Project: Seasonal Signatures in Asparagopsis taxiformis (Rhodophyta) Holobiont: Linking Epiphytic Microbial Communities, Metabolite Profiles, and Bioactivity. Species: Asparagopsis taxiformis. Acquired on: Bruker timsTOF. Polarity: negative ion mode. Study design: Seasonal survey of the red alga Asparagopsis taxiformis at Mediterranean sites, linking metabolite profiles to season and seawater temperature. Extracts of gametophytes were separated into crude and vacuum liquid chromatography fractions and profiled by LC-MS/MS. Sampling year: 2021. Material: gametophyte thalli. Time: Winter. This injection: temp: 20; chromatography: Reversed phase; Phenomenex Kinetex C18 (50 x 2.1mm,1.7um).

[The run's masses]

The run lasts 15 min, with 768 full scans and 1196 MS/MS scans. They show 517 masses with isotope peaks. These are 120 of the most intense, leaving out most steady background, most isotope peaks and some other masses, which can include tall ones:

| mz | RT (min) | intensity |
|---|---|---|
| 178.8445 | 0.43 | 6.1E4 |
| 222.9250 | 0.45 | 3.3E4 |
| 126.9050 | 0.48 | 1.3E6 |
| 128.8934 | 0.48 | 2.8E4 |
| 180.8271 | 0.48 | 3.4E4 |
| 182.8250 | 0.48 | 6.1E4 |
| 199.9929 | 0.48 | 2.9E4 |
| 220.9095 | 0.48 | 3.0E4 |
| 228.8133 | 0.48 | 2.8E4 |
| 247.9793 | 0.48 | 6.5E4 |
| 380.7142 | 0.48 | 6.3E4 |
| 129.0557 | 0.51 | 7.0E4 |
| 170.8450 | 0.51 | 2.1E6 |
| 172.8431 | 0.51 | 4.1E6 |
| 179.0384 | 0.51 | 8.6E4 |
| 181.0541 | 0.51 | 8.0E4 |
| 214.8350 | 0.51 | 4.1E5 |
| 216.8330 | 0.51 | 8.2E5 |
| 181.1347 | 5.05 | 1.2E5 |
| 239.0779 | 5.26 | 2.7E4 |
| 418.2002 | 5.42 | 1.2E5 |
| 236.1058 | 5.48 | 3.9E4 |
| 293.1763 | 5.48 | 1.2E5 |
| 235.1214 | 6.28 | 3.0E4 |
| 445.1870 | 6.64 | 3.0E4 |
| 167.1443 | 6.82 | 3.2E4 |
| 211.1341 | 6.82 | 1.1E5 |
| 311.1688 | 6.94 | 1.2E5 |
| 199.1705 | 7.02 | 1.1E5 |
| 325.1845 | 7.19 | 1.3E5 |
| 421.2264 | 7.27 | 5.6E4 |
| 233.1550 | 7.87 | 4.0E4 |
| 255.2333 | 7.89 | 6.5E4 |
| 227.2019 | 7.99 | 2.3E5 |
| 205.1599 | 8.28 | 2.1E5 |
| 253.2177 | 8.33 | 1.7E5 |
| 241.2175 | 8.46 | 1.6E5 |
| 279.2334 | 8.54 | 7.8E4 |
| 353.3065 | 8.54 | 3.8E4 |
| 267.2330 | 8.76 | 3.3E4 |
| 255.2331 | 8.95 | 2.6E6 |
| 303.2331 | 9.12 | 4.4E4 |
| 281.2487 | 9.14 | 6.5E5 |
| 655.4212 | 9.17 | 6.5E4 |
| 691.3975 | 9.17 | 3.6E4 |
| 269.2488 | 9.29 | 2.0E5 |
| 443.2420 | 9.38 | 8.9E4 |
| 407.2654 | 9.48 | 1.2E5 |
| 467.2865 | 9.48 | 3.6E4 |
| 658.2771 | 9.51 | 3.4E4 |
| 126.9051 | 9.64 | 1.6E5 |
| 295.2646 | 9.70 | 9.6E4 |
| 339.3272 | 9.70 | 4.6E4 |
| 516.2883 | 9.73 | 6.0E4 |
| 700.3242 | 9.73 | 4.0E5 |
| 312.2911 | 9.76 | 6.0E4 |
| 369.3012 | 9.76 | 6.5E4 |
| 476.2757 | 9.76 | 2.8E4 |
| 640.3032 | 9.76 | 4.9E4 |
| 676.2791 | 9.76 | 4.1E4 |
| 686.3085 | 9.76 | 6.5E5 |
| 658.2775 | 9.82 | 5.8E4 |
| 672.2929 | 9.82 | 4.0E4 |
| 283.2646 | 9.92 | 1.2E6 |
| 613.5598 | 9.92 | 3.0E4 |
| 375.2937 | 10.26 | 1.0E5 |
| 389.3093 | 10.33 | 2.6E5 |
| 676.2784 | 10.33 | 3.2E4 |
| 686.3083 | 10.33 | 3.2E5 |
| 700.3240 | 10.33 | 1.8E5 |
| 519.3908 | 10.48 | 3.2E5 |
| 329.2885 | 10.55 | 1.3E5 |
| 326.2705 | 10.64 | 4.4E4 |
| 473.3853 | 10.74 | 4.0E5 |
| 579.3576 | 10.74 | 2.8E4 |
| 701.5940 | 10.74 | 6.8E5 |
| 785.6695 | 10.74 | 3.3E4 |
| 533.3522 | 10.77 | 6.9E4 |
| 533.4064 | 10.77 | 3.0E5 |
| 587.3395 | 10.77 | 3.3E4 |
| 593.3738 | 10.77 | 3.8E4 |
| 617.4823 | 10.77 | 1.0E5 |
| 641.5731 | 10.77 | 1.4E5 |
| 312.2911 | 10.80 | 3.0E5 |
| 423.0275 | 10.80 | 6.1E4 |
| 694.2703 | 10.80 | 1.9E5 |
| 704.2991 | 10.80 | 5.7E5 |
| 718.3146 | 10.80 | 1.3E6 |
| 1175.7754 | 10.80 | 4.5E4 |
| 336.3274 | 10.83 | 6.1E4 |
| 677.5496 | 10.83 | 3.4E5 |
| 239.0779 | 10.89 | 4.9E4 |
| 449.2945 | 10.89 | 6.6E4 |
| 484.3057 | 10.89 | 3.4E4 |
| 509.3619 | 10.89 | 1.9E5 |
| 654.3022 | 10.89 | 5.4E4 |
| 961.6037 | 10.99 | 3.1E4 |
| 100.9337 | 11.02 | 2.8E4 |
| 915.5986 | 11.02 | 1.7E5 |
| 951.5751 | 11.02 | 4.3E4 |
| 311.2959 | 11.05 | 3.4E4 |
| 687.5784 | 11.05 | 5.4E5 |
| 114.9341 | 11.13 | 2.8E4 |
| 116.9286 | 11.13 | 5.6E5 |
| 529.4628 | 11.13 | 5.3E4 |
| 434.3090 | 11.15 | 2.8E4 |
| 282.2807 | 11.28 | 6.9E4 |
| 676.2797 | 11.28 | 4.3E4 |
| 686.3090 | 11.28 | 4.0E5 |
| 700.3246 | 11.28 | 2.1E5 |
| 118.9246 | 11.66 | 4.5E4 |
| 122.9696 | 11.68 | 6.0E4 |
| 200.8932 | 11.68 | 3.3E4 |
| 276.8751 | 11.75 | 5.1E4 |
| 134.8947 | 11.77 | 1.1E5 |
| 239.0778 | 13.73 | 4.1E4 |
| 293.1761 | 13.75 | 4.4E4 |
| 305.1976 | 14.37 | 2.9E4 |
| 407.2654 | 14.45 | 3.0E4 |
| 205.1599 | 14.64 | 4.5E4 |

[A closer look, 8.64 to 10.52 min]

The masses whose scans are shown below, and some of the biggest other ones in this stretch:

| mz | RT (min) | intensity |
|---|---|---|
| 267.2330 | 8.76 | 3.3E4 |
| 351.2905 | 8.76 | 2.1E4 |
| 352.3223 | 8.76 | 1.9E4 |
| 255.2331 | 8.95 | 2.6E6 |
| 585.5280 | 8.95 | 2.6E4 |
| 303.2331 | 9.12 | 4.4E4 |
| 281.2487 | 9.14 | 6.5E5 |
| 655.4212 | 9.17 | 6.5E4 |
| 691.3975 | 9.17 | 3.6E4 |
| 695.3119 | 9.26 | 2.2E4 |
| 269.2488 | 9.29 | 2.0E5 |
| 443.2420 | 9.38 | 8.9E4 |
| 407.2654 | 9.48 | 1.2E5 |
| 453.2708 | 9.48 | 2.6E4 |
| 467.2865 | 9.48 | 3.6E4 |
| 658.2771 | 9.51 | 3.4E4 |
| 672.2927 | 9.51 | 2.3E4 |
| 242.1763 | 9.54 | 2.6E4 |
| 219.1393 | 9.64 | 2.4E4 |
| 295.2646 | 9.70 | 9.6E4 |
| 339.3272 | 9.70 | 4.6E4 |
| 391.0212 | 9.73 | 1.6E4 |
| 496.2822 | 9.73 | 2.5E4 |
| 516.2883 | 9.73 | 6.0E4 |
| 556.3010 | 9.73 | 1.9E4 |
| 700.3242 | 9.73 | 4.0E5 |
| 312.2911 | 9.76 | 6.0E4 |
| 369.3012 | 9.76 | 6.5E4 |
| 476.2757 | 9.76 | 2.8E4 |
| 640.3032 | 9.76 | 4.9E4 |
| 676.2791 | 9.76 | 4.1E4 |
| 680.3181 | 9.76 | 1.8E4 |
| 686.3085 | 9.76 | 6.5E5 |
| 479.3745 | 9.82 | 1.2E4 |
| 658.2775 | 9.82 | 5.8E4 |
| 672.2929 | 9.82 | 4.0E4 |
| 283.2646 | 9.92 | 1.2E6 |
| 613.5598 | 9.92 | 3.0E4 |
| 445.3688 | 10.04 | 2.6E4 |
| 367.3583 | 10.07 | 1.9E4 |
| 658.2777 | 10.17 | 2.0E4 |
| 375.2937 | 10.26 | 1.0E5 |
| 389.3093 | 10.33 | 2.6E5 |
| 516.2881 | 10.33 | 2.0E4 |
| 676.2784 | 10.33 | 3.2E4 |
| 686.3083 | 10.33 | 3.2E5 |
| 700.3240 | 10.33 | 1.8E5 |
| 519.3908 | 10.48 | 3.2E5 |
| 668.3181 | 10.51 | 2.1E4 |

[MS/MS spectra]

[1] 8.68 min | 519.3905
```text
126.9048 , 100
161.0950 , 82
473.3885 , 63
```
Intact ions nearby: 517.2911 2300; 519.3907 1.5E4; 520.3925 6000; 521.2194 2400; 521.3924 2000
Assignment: Ion formula probably C28H55O8-. This scan alone may not settle the call. Much of the strong signal is not assigned to this ion.

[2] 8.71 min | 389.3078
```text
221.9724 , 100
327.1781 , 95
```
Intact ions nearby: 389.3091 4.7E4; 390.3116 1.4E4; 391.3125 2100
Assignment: Ion formula probably C25H41O3-. This scan alone may not settle the call. Much of the strong signal is not assigned to this ion.

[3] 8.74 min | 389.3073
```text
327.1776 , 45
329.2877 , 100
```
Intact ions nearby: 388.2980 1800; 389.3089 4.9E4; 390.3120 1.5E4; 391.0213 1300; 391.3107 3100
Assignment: Ion formula C25H41O3-; adduct and structure open. This scan alone may not settle the call.

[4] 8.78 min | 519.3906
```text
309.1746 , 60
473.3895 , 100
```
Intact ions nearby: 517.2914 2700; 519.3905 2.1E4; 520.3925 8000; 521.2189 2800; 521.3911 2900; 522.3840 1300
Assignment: Ion formula C28H55O8-; adduct and structure open. This scan alone may not settle the call.

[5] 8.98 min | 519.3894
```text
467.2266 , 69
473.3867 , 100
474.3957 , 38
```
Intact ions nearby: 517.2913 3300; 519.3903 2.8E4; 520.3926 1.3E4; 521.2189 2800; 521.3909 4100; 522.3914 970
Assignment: Ion formula probably C28H55O8-.

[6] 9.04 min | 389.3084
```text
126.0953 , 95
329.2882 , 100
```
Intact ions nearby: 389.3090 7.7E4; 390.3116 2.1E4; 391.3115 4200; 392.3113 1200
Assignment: Ion formula C25H41O3-; adduct and structure open. This scan alone may not settle the call.

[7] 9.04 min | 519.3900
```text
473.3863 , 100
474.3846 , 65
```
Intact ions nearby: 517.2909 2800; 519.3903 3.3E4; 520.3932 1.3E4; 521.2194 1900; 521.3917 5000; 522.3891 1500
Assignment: Ion formula probably C28H55O8-.
Fragment ions:
473.3863: C27H53O6- (CH2O2 lost)

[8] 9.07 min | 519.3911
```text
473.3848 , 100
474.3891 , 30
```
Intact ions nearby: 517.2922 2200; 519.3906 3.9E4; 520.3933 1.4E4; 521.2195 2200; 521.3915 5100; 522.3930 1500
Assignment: Ion formula probably C28H55O8-.
Fragment ions:
473.3848: C27H53O6- (CH2O2 lost)

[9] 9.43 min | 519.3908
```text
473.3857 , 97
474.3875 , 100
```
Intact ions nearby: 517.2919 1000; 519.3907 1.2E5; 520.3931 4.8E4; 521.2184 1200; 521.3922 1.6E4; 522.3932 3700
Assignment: Ion formula C28H55O8-; adduct and structure open. This scan alone may not settle the call. Much of the strong signal is not assigned to this ion.

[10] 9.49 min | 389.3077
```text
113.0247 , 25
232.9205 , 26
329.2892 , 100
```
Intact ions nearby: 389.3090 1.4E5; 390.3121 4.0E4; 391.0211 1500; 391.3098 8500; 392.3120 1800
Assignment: Ion formula C25H41O3-; adduct and structure open. This scan alone may not settle the call. Much of the strong signal is not assigned to this ion.

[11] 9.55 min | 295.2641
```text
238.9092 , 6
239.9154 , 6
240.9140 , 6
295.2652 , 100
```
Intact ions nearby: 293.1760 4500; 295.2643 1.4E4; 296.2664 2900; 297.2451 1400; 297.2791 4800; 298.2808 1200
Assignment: Ion formula C19H35O2-; adduct and structure open.

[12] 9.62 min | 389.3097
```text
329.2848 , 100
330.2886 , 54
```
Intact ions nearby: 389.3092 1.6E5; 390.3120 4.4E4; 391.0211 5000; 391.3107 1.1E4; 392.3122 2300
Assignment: Ion formula probably C22H45O3S-. This ion alone may not settle the call. Much of the strong signal is not assigned to this ion.

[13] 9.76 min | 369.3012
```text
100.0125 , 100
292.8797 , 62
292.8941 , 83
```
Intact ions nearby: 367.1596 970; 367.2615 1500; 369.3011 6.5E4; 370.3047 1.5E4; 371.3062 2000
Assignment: Ion formula probably C22H41O4-. Much of the strong signal is not assigned to this ion.

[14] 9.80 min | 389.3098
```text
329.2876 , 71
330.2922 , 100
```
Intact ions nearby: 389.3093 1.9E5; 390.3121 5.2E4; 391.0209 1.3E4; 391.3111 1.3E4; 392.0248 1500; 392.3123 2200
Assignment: Ion formula probably C22H45O3S-. This ion alone may not settle the call. Much of the strong signal is not assigned to this ion.

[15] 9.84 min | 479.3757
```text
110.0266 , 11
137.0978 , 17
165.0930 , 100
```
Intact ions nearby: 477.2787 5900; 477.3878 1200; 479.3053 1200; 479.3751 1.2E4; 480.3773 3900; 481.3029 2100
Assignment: Ion formula probably C29H51O5-.
Fragment ions:
165.0930: C10H13O2-
137.0978: C9H13O-
Chance of each structure for C27H48O3 [M+CH3COO]-:
Cholestane-3,5,6-triol, CC(C)CCCC(C)C1CCC2C3CC(O)C4(O)CC(O)CCC4(C)C3CCC12C 0.11
not listed 0.89

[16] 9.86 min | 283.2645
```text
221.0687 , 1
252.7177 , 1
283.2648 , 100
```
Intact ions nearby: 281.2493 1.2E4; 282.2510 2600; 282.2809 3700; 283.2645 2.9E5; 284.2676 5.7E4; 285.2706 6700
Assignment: Ion formula C18H35O2-; adduct and structure open. This scan alone may not settle the call.

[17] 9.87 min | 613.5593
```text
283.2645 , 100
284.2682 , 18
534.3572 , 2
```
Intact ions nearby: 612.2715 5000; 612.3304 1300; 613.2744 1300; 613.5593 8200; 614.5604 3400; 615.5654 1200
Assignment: Tentative formulas, best first: C41H73O3- 0.22.

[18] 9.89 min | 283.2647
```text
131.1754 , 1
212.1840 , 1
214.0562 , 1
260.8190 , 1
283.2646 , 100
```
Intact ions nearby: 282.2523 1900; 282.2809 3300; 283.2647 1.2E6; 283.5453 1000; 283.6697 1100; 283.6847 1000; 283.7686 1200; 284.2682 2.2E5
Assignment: Ion formula C18H35O2-; adduct and structure open.

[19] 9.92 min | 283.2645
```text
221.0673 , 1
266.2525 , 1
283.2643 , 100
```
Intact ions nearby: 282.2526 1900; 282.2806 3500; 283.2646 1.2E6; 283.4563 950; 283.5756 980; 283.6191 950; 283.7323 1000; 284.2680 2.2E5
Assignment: Ion formula C18H35O2-; adduct and structure open. This scan alone may not settle the call.

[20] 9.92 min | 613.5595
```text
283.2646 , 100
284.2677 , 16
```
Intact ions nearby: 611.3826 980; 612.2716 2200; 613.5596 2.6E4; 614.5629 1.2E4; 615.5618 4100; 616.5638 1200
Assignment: Tentative formulas, best first: C41H73O3- 0.24.

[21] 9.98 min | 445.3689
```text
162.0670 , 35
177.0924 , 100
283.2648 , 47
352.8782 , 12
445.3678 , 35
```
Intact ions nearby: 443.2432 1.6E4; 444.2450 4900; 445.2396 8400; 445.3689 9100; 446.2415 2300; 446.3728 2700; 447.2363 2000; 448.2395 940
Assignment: [M-H]- of C29H50O3; a weak lead is Tocopherylquinone, CC1=C(C)C(=O)C(CCC(C)(O)CCCC(C)CCCC(C)CCCC(C)C)=C(C)C1=O or something close to it. Likely class: Prenol lipids.
Fragment ions:
445.3678: C29H49O3- (precursor)
283.2648: C18H35O2-
177.0924: C11H13O2-

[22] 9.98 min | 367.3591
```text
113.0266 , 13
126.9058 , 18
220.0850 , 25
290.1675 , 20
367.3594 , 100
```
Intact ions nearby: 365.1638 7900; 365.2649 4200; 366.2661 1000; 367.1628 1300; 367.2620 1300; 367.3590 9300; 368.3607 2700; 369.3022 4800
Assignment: Ion formula probably C24H47O2-.

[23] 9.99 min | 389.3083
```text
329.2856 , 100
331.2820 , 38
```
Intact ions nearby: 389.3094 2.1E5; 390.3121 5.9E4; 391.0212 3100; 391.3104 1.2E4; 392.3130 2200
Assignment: Ion formula probably C25H41O3-. This scan alone may not settle the call.
Fragment ions:
329.2856: C23H37O- (C2H4O2 lost)

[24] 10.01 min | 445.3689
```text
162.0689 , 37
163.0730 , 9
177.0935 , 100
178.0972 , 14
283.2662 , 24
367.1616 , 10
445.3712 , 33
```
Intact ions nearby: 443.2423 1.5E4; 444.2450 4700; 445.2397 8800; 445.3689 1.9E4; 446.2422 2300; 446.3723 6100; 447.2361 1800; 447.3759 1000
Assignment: Ion formula C29H49O3-; adduct and structure open. This scan alone may not settle the call.

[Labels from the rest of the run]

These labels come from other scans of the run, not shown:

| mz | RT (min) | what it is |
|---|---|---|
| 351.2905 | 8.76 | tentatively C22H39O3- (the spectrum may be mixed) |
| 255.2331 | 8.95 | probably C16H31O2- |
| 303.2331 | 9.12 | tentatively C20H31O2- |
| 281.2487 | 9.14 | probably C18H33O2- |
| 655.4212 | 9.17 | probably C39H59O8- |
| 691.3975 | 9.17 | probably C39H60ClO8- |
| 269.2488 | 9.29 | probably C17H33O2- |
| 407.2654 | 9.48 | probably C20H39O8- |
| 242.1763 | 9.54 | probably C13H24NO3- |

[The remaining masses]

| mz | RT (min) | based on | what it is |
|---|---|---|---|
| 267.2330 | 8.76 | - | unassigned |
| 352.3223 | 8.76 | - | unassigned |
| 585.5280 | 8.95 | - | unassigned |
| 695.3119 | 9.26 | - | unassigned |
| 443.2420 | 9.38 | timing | probably [M+Cl]- of the molecule that gives 407.2654 (C20H40O8) |
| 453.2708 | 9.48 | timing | probably [M+HCOO]- of the molecule that gives 407.2654 (C20H40O8) |
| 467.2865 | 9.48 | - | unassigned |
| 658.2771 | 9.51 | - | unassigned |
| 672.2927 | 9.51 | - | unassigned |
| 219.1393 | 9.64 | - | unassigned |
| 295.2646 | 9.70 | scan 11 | probably C19H35O2- |
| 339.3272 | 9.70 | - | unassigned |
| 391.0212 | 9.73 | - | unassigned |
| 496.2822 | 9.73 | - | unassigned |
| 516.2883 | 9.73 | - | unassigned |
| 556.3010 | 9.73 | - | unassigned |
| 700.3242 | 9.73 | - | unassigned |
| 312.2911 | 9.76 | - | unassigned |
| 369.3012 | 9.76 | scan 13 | tentatively C22H41O4- (the spectrum may be mixed) |
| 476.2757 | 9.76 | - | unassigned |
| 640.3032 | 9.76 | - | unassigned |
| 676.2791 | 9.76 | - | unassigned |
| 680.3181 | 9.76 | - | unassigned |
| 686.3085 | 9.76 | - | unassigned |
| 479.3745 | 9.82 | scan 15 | tentatively C29H51O5- |
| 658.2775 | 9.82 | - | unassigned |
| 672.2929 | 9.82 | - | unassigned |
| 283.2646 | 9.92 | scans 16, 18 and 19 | probably C18H35O2- |
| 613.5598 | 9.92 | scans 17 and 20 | unassigned |
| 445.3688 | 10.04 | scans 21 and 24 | tentatively Tocopherylquinone or an isomer, C29H50O3 [M-H]- |
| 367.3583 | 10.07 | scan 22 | tentatively C24H47O2- |
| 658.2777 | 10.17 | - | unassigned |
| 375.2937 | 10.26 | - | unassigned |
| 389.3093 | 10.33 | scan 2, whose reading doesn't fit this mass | unassigned |
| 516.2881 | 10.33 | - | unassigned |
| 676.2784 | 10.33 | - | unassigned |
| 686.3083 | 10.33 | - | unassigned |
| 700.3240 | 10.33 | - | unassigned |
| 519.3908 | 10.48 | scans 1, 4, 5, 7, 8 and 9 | tentatively C28H55O8- (the spectrum may be mixed) |
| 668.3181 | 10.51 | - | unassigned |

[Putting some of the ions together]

- At 9.48 min, 3 masses probably come from one molecule, C20H40O8: 407.2654 [M-H]-, 453.2708 [M+HCOO]- and 443.2420 [M+Cl]-.